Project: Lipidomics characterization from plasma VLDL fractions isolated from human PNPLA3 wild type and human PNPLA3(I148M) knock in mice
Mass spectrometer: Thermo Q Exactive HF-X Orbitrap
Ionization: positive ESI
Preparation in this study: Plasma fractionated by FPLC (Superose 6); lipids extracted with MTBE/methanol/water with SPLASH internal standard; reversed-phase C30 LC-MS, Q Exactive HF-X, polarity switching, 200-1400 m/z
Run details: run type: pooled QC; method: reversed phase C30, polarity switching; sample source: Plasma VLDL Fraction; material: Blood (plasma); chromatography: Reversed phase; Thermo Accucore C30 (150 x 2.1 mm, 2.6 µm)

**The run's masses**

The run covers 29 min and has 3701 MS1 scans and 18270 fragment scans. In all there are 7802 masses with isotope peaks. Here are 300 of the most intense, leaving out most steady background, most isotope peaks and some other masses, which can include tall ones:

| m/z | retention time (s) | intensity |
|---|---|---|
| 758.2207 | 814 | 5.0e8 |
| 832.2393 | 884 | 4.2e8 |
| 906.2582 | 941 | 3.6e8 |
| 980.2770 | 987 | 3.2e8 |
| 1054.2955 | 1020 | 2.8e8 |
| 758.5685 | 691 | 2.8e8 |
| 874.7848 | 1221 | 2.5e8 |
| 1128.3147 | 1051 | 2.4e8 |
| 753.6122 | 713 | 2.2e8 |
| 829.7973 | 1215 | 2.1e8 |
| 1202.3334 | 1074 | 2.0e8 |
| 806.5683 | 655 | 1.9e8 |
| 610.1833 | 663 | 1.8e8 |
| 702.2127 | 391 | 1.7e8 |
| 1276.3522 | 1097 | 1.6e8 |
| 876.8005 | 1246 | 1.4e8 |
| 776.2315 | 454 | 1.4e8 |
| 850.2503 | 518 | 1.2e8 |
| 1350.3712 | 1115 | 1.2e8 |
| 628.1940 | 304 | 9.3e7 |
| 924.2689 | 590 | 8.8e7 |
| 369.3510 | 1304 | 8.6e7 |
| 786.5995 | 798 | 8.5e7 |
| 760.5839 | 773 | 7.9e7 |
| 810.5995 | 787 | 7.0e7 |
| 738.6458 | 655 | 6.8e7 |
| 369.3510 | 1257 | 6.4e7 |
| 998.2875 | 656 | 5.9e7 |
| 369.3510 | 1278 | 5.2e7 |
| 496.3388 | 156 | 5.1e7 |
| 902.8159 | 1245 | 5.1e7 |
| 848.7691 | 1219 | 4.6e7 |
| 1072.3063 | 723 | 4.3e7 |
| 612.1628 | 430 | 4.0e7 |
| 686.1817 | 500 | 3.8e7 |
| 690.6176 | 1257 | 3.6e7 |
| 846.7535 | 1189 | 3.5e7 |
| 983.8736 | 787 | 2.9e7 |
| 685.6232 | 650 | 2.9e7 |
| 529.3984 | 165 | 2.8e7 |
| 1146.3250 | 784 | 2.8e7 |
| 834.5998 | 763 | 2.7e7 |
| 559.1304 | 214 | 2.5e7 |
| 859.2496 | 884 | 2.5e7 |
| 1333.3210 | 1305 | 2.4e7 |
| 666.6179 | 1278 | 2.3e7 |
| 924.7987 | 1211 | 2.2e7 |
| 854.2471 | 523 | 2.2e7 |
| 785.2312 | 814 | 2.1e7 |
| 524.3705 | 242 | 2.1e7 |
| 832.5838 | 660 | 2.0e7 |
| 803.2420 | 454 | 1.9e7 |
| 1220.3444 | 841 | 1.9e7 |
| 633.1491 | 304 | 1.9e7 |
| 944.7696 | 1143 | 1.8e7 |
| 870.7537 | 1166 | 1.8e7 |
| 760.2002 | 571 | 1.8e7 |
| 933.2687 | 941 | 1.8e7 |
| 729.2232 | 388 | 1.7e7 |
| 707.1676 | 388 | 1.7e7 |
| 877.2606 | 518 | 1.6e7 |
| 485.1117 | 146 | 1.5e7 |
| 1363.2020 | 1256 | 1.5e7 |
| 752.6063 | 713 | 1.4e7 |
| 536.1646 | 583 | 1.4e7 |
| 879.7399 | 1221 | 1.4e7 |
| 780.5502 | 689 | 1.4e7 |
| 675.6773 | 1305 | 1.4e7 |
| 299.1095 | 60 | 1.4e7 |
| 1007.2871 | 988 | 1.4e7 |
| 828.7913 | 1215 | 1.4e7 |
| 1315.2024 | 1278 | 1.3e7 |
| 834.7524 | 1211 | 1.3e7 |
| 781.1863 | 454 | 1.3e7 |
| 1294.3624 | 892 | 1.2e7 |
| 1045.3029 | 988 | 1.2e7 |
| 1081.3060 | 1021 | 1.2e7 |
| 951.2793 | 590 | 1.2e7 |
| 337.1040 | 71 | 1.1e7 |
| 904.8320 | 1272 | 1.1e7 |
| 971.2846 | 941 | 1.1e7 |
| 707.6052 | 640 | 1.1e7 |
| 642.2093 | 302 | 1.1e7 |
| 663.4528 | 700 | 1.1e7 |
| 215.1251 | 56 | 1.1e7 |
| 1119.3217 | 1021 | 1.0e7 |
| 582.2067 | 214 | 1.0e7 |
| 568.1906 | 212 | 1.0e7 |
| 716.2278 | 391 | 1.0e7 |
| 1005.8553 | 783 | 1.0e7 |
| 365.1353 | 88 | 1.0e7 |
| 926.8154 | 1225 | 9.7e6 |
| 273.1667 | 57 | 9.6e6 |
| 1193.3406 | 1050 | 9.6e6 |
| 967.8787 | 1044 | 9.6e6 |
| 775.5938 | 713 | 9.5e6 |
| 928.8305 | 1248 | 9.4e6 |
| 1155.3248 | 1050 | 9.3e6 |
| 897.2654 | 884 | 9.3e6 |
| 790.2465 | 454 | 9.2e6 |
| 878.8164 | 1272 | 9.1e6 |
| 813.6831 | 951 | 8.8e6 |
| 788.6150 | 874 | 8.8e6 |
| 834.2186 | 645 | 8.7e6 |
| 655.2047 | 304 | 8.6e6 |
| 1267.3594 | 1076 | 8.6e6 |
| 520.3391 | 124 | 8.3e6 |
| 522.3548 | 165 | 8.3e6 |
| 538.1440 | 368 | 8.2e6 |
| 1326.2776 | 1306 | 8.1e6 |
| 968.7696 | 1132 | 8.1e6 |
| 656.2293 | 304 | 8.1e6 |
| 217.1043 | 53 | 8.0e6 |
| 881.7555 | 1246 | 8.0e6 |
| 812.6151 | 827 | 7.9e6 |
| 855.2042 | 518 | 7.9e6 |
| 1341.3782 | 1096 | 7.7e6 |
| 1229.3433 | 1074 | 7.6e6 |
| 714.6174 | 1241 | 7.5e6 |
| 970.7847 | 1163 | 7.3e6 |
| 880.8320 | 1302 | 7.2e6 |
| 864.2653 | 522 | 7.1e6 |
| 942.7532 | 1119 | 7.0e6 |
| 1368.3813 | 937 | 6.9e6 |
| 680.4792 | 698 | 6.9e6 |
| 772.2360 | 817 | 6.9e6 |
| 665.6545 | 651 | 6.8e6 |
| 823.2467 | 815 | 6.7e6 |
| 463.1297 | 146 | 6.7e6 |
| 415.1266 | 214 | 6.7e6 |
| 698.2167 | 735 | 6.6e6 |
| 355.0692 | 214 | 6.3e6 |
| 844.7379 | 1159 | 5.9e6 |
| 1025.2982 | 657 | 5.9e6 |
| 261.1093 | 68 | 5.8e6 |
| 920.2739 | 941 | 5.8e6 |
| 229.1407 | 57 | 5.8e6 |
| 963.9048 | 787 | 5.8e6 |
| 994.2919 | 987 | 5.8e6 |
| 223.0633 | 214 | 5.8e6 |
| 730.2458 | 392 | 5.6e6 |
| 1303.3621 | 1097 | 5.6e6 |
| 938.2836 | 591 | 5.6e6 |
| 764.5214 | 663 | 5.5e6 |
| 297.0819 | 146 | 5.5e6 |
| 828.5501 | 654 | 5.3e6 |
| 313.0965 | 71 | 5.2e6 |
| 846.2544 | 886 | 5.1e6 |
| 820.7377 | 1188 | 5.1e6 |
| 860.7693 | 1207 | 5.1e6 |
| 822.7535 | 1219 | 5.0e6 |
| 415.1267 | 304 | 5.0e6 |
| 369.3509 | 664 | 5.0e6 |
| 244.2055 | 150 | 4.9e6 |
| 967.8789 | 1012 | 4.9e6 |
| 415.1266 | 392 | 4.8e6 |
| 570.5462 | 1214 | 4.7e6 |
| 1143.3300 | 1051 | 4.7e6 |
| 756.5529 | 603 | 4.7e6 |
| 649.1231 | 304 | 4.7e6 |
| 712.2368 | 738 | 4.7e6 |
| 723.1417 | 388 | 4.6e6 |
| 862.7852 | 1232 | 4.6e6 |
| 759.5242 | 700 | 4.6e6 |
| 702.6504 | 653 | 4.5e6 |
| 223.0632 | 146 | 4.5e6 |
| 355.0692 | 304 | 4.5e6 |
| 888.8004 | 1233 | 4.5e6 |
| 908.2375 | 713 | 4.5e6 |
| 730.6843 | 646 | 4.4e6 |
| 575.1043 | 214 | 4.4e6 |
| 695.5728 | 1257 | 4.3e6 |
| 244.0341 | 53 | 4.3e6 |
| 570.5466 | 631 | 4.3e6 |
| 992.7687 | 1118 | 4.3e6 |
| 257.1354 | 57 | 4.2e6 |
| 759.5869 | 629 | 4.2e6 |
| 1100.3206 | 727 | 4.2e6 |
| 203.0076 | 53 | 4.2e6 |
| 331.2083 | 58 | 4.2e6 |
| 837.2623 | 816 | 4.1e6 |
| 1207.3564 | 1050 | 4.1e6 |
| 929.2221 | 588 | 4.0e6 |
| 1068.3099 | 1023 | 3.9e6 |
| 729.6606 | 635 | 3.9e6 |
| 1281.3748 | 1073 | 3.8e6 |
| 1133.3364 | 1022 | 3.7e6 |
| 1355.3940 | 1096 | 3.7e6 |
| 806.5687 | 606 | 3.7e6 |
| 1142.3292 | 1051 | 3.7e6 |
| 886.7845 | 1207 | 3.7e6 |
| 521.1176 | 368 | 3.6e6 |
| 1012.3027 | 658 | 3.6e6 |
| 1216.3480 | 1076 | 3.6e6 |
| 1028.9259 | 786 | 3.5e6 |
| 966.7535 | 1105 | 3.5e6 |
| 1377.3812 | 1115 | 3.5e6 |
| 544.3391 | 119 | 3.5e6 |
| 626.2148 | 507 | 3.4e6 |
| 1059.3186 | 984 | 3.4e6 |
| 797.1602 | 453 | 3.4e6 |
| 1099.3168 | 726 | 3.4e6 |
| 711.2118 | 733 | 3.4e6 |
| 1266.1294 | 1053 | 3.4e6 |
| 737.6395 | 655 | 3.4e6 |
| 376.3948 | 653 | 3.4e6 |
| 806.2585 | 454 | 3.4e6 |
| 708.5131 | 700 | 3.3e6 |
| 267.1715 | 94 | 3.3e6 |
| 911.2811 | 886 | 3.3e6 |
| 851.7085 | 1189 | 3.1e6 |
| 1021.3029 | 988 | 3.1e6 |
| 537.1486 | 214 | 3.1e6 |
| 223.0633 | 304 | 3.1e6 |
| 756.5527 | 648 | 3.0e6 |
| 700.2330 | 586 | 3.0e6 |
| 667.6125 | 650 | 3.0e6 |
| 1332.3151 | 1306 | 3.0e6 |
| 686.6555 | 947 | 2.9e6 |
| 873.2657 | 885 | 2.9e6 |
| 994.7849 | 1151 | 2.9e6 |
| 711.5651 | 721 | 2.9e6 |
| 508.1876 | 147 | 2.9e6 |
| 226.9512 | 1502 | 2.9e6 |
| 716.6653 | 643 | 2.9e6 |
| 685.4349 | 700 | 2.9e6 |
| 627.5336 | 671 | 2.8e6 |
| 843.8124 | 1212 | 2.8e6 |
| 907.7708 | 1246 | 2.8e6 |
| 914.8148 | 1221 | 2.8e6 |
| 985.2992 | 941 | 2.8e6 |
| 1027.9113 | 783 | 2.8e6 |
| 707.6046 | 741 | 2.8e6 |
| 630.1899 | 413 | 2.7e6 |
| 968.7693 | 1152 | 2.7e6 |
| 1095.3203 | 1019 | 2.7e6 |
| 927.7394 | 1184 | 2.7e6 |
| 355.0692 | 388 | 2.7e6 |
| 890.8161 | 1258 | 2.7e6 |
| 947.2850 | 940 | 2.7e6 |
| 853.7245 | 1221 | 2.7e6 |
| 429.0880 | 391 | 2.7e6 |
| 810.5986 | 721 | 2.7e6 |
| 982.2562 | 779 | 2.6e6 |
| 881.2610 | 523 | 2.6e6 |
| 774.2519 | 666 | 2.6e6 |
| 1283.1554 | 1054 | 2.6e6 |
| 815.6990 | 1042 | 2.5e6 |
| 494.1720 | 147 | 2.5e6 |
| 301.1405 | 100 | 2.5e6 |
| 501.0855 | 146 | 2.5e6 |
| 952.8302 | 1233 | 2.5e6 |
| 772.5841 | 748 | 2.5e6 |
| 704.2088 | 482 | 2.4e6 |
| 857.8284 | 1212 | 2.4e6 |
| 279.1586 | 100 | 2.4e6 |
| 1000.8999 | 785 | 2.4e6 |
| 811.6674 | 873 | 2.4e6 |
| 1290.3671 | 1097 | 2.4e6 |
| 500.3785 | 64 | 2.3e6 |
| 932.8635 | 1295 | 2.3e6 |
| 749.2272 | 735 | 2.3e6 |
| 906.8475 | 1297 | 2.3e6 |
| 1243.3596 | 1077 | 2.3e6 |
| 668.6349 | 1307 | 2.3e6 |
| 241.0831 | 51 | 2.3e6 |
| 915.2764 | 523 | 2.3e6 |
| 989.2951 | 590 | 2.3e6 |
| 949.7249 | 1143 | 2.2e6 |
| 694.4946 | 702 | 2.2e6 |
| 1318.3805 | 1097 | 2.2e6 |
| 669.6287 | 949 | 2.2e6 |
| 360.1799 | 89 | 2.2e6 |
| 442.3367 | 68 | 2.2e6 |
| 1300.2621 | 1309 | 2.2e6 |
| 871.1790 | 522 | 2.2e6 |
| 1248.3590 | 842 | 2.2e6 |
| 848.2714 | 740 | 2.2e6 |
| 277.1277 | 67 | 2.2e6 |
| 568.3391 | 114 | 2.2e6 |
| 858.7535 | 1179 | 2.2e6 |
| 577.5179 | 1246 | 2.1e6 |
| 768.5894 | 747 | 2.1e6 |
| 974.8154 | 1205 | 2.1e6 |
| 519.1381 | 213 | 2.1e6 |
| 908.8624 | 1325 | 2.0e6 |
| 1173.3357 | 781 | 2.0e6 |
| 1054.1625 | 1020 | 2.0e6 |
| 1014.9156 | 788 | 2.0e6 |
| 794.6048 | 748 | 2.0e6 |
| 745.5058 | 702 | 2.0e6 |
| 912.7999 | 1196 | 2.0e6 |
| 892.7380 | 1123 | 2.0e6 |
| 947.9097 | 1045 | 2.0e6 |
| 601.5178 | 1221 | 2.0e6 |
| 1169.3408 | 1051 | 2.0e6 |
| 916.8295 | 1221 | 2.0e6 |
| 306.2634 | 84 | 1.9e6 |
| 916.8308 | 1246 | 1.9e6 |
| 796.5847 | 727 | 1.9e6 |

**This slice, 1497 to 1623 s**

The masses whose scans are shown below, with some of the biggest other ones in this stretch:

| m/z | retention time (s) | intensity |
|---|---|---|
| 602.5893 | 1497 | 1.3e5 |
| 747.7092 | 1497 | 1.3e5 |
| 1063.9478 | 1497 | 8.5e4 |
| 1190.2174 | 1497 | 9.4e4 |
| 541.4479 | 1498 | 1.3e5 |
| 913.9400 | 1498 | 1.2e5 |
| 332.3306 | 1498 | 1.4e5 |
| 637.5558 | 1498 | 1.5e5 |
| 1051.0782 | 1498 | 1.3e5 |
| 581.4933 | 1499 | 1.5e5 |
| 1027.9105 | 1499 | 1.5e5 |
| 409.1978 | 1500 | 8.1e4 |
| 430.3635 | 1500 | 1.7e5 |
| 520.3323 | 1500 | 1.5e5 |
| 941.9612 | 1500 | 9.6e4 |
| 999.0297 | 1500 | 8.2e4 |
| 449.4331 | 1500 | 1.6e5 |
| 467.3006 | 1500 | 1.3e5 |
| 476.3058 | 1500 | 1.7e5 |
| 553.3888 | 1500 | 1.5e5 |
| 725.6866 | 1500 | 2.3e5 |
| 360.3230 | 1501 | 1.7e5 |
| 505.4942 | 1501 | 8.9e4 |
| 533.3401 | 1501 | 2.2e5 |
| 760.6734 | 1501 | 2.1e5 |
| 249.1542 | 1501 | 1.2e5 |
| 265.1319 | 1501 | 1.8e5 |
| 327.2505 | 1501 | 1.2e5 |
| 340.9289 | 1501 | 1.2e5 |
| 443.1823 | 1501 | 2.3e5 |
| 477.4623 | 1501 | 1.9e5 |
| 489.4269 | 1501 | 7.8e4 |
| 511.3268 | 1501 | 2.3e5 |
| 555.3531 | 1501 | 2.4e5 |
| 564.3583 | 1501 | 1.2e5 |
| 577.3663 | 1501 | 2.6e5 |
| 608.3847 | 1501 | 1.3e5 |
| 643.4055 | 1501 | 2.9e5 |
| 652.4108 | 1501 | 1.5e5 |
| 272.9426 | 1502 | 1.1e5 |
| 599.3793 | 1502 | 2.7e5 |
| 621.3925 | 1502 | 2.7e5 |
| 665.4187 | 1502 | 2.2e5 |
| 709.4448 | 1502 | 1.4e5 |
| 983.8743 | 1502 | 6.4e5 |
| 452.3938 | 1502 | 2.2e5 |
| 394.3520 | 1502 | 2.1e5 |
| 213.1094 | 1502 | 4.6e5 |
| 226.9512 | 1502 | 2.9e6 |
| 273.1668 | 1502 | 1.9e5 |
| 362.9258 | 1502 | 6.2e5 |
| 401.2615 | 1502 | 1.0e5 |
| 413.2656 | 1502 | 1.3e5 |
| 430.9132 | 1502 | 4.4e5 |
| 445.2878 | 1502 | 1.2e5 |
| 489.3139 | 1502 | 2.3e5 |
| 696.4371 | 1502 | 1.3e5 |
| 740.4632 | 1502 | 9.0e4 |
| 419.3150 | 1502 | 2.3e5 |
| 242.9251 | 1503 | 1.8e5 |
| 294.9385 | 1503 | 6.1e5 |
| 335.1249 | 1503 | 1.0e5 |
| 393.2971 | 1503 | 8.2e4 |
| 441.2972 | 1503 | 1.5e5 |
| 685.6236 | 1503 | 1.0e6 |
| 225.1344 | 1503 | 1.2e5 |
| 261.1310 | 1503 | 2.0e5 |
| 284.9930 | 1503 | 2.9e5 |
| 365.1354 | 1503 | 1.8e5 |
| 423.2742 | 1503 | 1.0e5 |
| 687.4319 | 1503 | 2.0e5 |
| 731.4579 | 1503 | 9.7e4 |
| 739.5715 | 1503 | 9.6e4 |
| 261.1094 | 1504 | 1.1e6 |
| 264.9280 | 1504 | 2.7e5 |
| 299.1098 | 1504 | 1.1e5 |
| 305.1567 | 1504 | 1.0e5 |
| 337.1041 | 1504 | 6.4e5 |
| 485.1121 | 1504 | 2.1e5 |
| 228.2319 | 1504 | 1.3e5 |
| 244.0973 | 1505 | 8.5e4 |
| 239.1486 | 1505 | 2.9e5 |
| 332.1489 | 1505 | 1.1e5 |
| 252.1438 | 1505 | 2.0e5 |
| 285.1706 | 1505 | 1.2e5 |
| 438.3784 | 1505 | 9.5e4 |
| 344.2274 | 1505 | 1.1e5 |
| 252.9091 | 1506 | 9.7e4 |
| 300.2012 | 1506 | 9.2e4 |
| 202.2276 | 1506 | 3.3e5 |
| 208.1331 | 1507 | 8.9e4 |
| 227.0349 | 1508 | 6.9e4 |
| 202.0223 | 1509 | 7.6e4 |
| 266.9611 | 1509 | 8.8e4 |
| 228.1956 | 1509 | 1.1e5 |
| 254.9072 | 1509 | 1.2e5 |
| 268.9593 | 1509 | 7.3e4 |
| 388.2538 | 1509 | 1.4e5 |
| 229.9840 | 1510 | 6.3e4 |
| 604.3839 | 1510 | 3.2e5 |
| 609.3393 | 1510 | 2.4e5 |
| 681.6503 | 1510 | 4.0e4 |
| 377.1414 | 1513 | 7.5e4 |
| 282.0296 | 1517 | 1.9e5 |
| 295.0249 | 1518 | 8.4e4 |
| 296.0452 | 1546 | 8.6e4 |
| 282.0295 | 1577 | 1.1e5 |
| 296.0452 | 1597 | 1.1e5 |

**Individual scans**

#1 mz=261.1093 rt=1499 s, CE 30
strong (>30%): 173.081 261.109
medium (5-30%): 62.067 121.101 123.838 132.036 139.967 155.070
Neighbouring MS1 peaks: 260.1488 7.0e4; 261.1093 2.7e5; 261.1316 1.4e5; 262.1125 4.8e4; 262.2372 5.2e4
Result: Ion C13H18NaO4+, likely [M+Na]+ of C13H18O4; structure open. Another ion of the same compound would help confirm this. Estimated probability 0.92.
Assigned peaks:
121.101: C9H13+
155.070: C8H11O3+
173.081: C8H13O4+ (loss of C5H5Na)
261.109: C13H18NaO4+ (precursor)

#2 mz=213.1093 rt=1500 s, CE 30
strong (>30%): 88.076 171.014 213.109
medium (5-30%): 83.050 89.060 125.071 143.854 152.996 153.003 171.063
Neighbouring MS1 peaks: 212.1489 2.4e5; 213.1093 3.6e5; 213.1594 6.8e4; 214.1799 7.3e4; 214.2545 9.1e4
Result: Neutral losses: C3H6 to 171.063. Small ions: 89.060 C4H9O2+.

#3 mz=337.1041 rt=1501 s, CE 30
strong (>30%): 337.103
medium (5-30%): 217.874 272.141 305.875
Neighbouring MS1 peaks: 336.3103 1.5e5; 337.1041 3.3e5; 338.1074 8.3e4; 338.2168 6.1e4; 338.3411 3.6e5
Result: Best ion formula, uncertain: C18H18NaO5+. Another ion of the same compound would help confirm this.

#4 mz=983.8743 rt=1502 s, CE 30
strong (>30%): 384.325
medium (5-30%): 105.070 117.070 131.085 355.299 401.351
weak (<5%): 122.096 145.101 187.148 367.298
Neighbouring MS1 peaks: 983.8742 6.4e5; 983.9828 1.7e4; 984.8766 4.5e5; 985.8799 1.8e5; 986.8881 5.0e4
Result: Small ions: 131.085 C10H11+, 117.070 C9H9+, 105.070 C8H9+.

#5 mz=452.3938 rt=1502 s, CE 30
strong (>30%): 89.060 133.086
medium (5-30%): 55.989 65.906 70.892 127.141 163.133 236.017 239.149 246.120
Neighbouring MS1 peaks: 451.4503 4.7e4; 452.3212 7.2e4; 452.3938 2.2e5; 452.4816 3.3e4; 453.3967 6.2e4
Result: Ion C24H54NO6+, likely [M+NH4]+ of C24H50O6; structure open. This scan alone may not settle the call. Estimated probability 0.82.
Assigned peaks:
163.133: C8H19O3+
239.149: C10H23O6+
Possible structures for C24H50O6 [M+NH4]+ (probability):
CCCCCCCCCCCCCCOCCOCCOCCOCCOCCO (0.32)
none of these (0.68)

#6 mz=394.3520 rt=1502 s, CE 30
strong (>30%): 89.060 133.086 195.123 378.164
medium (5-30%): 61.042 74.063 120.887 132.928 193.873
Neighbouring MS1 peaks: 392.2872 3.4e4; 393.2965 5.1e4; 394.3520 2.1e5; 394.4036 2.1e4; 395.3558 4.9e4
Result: Best ion formula, uncertain: C21H48NO5+. Estimated probability 0.52.
Assigned peaks:
195.123: C8H19O5+
Possible structures for C21H44O5 [M+NH4]+ (probability):
2-[2-[2-(2-tridecoxyethoxy)ethoxy]ethoxy]ethanol, CCCCCCCCCCCCCOCCOCCOCCOCCO (0.16)
none of these (0.84)

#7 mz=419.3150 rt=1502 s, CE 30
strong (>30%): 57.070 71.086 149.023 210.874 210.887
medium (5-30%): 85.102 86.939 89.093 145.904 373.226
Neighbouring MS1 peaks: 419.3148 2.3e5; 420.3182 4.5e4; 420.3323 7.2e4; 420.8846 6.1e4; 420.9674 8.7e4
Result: Ion C26H43O4+, likely [M+H]+ of C26H42O4; structure open. Much of the strong signal is not assigned to this ion.

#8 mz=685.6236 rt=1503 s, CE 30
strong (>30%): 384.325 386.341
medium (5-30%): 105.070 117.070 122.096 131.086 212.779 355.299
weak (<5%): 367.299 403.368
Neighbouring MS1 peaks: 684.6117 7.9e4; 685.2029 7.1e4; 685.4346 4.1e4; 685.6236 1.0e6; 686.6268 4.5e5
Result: Best ion formula, uncertain: C44H81N2O3+.

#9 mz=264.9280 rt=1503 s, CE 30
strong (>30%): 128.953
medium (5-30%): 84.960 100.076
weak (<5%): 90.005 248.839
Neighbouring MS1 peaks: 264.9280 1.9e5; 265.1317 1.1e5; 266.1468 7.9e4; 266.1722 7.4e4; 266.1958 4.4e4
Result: Likely inorganic or metal-containing ion. Estimated probability 0.65. The spectrum may be mixed.

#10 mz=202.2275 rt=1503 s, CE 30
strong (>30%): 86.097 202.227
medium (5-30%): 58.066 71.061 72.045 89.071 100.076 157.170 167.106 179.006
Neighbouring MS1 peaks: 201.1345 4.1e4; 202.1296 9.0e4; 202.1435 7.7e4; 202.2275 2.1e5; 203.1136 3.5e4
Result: Best ion formula, uncertain: C11H28N3+. The call may need more than this one scan. Estimated probability 0.84. The spectrum may be mixed.
Assigned peaks:
58.066: C3H8N+
71.061: C3H7N2+
86.097: C5H12N+
157.170: C9H21N2+ (loss of C2H7N)
202.227: C11H28N3+ (precursor)
Possible structures for C11H27N3 [M+H]+ (probability):
2,6,10-Trimethyl-2,6,10-triazaundecane, CN(C)CCCN(C)CCCN(C)C (0.44)
none of these (0.56)

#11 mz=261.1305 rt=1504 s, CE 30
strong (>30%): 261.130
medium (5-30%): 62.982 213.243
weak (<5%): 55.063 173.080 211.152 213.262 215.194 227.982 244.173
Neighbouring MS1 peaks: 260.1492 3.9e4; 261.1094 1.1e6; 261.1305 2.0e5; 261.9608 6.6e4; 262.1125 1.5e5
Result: Composition C10H22NaO6+; not identified further. Another ion of the same compound would help confirm this. The spectrum may be mixed.

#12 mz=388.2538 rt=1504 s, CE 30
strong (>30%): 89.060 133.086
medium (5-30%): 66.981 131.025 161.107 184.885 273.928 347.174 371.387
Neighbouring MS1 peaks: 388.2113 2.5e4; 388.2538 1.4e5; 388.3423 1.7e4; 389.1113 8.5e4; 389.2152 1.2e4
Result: [M+NH4]+ of C16H34O9, probably Octaethylene glycol, OCCOCCOCCOCCOCCOCCOCCOCCO. Estimated probability 0.75.
Assigned peaks:
89.060: C4H9O2+
133.086: C6H13O3+
Possible structures for C16H34O9 [M+NH4]+ (probability):
Octaethylene glycol, OCCOCCOCCOCCOCCOCCOCCOCCO (0.75)
none of these (0.25)

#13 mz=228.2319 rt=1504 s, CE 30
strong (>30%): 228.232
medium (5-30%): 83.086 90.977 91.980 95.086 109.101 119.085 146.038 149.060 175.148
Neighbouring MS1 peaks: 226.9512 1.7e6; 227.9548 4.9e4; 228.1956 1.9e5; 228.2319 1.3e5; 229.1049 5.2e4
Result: Best ion formula, uncertain: C14H30NO+. The spectrum may be mixed.

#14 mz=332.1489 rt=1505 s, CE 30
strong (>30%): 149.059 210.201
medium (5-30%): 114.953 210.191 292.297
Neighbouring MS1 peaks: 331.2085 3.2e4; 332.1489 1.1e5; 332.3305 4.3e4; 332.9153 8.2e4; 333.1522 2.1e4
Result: Best ion formula, uncertain: C18H22NO5+. Much of the strong signal is not assigned to this ion.

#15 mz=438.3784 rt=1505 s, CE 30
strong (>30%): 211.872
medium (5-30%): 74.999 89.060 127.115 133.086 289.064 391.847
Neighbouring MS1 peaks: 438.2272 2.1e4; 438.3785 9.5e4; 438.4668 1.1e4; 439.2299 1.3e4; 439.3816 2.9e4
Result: Composition C23H52NO6+; not identified further. This scan alone may not settle the call. Much of the strong signal is not assigned to this ion.

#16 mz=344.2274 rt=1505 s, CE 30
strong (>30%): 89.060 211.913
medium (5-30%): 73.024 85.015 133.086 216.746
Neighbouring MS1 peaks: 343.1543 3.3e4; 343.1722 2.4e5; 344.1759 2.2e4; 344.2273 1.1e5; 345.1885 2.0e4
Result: Best ion formula, uncertain: C14H34NO8+. Much of the strong signal is not assigned to this ion.

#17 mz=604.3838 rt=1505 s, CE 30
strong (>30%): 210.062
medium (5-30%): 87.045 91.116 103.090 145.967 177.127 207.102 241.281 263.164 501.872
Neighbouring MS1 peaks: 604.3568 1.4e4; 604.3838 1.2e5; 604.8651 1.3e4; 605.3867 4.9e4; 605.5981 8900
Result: Best ion formula, uncertain: C34H54NO8+. Estimated probability 0.74.
Assigned peaks:
87.045: C4H7O2+
177.127: C12H17O+
207.102: C12H15O3+
210.062: C6H12NO7+
263.164: C16H23O3+

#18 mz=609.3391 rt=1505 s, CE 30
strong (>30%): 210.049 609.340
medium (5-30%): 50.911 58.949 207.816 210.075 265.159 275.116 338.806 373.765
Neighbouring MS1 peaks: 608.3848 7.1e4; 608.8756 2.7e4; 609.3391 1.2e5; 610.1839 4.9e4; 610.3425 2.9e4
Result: Best ion formula, uncertain: C34H50NaO8+. Another ion of the same compound would help confirm this.

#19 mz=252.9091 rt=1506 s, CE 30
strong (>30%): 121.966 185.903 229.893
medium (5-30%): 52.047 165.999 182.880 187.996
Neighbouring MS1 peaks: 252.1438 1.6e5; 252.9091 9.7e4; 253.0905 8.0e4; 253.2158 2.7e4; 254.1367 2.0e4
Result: Likely inorganic or metal-containing ion. Estimated probability 0.80. The spectrum may be mixed.

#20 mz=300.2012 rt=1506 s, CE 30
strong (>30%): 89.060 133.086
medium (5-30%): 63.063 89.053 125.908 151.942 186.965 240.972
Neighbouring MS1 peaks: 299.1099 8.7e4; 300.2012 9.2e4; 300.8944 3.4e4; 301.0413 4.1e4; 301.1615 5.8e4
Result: [M+NH4]+ of C12H26O7; best candidate, uncertain: Hexaethylene glycol, OCCOCCOCCOCCOCCOCCO. Estimated probability 0.56.
Assigned peaks:
89.060: C4H9O2+
133.086: C6H13O3+
Possible structures for C12H26O7 [M+NH4]+ (probability):
Hexaethylene glycol, OCCOCCOCCOCCOCCOCCO (0.56)
none of these (0.44)

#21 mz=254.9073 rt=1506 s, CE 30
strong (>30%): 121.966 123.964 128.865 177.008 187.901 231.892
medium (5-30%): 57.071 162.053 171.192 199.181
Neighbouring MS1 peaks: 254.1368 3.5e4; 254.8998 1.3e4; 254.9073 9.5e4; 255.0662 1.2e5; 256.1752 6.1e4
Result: Likely inorganic or metal-containing ion. Estimated probability 0.80. The spectrum may be mixed.

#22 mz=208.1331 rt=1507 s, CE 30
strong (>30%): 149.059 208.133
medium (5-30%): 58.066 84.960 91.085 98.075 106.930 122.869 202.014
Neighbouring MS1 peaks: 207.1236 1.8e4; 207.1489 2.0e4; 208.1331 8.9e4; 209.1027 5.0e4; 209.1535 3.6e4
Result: Best ion formula, uncertain: C12H18NO2+. Estimated probability 0.77.
Assigned peaks:
58.066: C3H8N+
149.059: C9H9O2+ (loss of C3H9N)
208.133: C12H18NO2+ (precursor)

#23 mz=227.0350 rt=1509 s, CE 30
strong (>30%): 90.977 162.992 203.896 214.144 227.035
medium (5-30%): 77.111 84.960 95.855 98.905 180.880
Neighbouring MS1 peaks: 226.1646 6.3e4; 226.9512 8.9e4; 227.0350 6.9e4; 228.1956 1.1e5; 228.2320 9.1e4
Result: Likely inorganic or metal-containing ion. Estimated probability 0.65. The spectrum may be mixed.

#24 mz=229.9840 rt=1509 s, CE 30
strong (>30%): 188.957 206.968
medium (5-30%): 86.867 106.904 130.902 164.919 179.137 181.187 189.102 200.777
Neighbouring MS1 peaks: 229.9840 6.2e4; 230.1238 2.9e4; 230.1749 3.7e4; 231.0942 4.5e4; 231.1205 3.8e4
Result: Likely inorganic or metal-containing ion. Estimated probability 0.65. The spectrum may be mixed.

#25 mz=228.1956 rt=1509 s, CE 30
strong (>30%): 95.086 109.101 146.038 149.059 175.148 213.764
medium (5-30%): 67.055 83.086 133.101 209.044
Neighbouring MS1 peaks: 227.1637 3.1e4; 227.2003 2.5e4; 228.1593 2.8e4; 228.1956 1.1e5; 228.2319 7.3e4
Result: Composition C13H26NO2+; not identified further. The spectrum may be mixed.

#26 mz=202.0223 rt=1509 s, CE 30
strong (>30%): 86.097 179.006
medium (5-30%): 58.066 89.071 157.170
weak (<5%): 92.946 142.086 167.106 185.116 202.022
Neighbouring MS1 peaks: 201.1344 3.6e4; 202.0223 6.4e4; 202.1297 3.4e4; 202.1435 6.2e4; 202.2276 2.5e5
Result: Not annotated. The spectrum may be mixed.

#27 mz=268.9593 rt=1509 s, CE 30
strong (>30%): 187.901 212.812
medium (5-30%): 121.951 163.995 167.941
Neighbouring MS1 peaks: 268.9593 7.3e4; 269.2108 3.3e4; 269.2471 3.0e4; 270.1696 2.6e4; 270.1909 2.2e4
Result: Likely inorganic or metal-containing ion. Estimated probability 0.65. The spectrum may be mixed.

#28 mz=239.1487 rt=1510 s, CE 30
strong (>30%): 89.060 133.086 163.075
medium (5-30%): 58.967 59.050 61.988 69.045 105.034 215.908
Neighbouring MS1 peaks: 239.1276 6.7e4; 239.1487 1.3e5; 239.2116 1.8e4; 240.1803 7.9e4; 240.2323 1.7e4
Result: Ion C10H23O6+, likely [M+H]+ of C10H22O6; structure open. Estimated probability 0.97.
Assigned peaks:
59.050: C3H7O+
89.060: C4H9O2+
105.034: C7H5O+
133.086: C6H13O3+

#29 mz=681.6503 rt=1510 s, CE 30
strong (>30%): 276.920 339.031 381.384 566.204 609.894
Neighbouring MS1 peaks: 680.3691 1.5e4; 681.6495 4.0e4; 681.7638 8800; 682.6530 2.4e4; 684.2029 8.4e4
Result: Best ion formula, uncertain: C42H85N2O4+.

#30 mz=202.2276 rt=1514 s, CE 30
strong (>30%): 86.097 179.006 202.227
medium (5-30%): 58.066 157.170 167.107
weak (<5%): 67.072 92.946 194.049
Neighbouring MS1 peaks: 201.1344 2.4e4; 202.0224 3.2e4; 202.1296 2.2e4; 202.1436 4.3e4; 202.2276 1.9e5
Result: Ion C11H28N3+, likely [M+H]+ of C11H27N3; structure open. Estimated probability 0.95.
Assigned peaks:
58.066: C3H8N+
86.097: C5H12N+
157.170: C9H21N2+ (loss of C2H7N)
202.227: C11H28N3+ (precursor)
Possible structures for C11H27N3 [M+H]+ (probability):
2,6,10-Trimethyl-2,6,10-triazaundecane, CN(C)CCCN(C)CCCN(C)C (0.50)
none of these (0.50)

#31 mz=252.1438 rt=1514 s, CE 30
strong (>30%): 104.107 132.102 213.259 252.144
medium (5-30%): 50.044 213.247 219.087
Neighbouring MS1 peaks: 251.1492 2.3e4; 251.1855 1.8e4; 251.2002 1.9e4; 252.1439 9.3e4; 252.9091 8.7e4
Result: Small ions: 132.102 C6H14NO2+, 104.107 C5H14NO+.

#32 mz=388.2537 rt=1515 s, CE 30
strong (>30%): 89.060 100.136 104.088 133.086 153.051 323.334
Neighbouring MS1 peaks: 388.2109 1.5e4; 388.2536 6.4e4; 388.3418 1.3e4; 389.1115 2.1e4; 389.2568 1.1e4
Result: [M+NH4]+ of C16H34O9, probably Octaethylene glycol, OCCOCCOCCOCCOCCOCCOCCOCCO. Much of the strong signal is not assigned to this ion.

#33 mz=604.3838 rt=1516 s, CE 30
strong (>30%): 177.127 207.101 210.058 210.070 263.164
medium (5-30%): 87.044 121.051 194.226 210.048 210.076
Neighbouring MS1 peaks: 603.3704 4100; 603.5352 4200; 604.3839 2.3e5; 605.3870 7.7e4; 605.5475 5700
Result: Best ion formula, uncertain: C34H54NO8+. Estimated probability 0.74.
Assigned peaks:
87.044: C4H7O2+
177.127: C12H17O+
207.101: C12H15O3+
210.076: C10H12NO4+
263.164: C16H23O3+

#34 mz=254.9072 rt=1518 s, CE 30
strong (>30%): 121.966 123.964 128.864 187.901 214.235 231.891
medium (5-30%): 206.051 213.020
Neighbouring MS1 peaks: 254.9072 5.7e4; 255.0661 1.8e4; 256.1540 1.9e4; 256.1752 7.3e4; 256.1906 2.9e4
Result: Likely inorganic or metal-containing ion. Estimated probability 0.80. The spectrum may be mixed.

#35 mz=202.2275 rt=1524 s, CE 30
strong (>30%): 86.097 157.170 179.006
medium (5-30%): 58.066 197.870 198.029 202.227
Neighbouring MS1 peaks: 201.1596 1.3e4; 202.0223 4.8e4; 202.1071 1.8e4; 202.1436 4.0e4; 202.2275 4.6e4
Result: Ion C11H28N3+, likely [M+H]+ of C11H27N3; structure open. Estimated probability 0.95. Class: Organonitrogen compounds.
Assigned peaks:
58.066: C3H8N+
86.097: C5H12N+
157.170: C9H21N2+ (loss of C2H7N)
202.227: C11H28N3+ (precursor)
Possible structures for C11H27N3 [M+H]+ (probability):
2,6,10-Trimethyl-2,6,10-triazaundecane, CN(C)CCCN(C)CCCN(C)C (0.50)
none of these (0.50)

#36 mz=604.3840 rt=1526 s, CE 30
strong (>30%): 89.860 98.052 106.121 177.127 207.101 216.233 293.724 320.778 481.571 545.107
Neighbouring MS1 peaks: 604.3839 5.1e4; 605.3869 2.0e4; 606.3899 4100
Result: Best ion formula, uncertain: C34H54NO8+. Much of the strong signal is not assigned to this ion.

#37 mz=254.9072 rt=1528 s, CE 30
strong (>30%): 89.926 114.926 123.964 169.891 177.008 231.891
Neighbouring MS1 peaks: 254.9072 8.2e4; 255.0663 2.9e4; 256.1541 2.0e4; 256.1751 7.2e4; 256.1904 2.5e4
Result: Likely inorganic or metal-containing ion. Estimated probability 0.65. The spectrum may be mixed.

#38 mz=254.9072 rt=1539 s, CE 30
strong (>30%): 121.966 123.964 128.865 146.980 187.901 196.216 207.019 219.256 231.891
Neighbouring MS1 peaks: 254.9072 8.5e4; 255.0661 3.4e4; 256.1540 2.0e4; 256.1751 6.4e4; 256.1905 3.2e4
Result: Likely inorganic or metal-containing ion. Estimated probability 0.80.

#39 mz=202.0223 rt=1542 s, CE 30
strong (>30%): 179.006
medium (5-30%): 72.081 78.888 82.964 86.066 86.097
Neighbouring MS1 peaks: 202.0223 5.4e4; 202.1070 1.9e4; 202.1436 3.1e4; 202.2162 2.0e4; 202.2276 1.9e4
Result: Unassigned. The spectrum may be mixed.

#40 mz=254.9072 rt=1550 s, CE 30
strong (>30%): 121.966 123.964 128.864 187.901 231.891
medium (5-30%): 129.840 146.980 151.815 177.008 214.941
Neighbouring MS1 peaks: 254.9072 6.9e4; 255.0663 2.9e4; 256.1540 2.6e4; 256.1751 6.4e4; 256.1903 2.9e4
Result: Likely inorganic or metal-containing ion. Estimated probability 0.80. The spectrum may be mixed.

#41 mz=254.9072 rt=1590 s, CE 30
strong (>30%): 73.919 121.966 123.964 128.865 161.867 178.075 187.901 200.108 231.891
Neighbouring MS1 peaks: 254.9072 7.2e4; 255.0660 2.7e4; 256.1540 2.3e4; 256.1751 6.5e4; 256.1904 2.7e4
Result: Likely inorganic or metal-containing ion. Estimated probability 0.80.

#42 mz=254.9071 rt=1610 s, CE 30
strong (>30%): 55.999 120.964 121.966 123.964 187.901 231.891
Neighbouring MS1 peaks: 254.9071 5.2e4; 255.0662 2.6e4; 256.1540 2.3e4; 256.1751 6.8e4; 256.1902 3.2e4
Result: Likely inorganic or metal-containing ion. Estimated probability 0.80. The spectrum may be mixed.

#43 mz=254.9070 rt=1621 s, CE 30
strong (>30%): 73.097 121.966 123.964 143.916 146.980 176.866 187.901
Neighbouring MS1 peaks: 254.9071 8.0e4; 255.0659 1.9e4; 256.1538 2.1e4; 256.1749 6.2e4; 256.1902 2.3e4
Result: Likely inorganic or metal-containing ion. Estimated probability 0.65.

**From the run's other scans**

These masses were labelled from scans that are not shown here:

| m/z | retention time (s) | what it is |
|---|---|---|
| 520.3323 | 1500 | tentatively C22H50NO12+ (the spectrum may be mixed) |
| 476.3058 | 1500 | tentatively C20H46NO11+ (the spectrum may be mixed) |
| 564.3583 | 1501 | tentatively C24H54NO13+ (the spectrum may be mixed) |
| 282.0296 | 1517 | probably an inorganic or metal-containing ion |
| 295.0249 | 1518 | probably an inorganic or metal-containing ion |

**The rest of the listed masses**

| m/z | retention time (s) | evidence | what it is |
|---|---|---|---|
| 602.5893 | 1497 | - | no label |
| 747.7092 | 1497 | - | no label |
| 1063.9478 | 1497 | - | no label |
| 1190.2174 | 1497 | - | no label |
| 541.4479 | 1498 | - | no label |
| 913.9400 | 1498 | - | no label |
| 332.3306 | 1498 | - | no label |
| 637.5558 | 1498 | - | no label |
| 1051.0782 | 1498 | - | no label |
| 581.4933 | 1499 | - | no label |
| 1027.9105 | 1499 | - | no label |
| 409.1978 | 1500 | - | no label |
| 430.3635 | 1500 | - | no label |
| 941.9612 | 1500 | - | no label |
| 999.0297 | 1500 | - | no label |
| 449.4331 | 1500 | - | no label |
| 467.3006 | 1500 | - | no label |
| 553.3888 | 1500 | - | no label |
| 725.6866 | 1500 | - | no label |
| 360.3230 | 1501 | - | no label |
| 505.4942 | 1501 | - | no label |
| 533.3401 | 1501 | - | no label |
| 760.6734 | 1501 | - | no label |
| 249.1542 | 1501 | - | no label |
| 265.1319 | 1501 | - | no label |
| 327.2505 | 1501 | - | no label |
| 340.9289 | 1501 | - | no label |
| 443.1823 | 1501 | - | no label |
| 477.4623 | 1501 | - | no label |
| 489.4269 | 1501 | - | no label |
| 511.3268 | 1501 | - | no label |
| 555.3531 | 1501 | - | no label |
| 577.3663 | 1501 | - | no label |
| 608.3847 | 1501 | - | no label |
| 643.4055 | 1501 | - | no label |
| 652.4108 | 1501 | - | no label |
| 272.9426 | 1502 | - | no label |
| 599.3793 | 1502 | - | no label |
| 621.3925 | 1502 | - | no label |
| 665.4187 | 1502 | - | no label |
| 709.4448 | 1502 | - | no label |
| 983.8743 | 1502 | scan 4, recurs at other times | no label (perhaps background, or a peak's tail) |
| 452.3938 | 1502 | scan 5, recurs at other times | probably C24H50O6 [M+NH4]+ (perhaps background, or a peak's tail) |
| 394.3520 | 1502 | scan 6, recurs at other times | tentatively C21H48NO5+ (perhaps background, or a peak's tail) |
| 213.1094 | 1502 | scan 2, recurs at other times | no label (perhaps background, or a peak's tail) |
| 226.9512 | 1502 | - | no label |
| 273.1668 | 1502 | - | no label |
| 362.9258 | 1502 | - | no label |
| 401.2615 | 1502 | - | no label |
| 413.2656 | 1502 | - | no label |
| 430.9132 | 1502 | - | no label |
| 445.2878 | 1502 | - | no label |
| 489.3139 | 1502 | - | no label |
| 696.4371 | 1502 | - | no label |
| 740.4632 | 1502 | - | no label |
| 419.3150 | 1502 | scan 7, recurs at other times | probably C26H42O4 [M+H]+ (the spectrum may be mixed) (perhaps background, or a peak's tail) |
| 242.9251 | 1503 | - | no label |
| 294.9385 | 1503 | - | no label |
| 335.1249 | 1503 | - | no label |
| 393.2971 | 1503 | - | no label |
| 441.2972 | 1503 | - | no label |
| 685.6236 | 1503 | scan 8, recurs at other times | tentatively C44H81N2O3+ (perhaps background, or a peak's tail) |
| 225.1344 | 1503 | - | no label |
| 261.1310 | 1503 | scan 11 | probably C10H22NaO6+ (the spectrum may be mixed) |
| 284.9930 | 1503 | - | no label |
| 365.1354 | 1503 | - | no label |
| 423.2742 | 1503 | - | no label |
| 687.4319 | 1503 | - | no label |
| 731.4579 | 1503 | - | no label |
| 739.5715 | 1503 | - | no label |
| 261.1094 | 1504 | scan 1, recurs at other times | probably C13H18O4 [M+Na]+ (perhaps background, or a peak's tail) |
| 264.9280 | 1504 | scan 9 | probably an inorganic or metal-containing ion |
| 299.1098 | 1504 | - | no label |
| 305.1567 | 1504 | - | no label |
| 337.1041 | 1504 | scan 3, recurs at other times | tentatively C18H18NaO5+ (perhaps background, or a peak's tail) |
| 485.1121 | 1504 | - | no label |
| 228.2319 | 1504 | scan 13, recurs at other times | tentatively C14H30NO+ (the spectrum may be mixed) (perhaps background, or a peak's tail) |
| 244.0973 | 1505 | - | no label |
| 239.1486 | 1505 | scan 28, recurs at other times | probably C10H22O6 [M+H]+ (perhaps background, or a peak's tail) |
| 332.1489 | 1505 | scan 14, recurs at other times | tentatively C18H22NO5+ (the spectrum may be mixed) (perhaps background, or a peak's tail) |
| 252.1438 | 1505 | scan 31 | no label |
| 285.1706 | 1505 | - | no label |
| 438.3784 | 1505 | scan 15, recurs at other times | probably C23H52NO6+ (the spectrum may be mixed) (perhaps background, or a peak's tail) |
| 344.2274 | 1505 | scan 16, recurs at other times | tentatively C14H34NO8+ (the spectrum may be mixed) (perhaps background, or a peak's tail) |
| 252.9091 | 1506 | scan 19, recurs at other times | probably an inorganic or metal-containing ion (perhaps background, or a peak's tail) |
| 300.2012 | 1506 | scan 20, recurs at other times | tentatively Hexaethylene glycol, C12H26O7 [M+NH4]+, usually a lab contaminant (perhaps background, or a peak's tail) |
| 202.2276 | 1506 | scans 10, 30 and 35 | probably C11H27N3 [M+H]+ |
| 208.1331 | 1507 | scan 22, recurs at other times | tentatively C12H18NO2+ (perhaps background, or a peak's tail) |
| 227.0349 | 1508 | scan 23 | probably an inorganic or metal-containing ion |
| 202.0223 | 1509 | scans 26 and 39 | no label |
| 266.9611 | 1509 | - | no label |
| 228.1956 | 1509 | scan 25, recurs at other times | probably C13H26NO2+ (the spectrum may be mixed) (perhaps background, or a peak's tail) |
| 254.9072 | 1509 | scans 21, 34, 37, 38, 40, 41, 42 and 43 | probably an inorganic or metal-containing ion |
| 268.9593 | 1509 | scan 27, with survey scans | probably an isotope peak of 266.9611 |
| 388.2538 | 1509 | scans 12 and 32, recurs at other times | likely Octaethylene glycol, C16H34O9 [M+NH4]+, usually a lab contaminant (perhaps background, or a peak's tail) |
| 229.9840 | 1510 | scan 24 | probably an inorganic or metal-containing ion |
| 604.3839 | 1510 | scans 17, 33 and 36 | tentatively C34H54NO8+ |
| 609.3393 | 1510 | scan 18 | tentatively C34H50NaO8+ |
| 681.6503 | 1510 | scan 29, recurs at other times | tentatively C42H85N2O4+ (perhaps background, or a peak's tail) |
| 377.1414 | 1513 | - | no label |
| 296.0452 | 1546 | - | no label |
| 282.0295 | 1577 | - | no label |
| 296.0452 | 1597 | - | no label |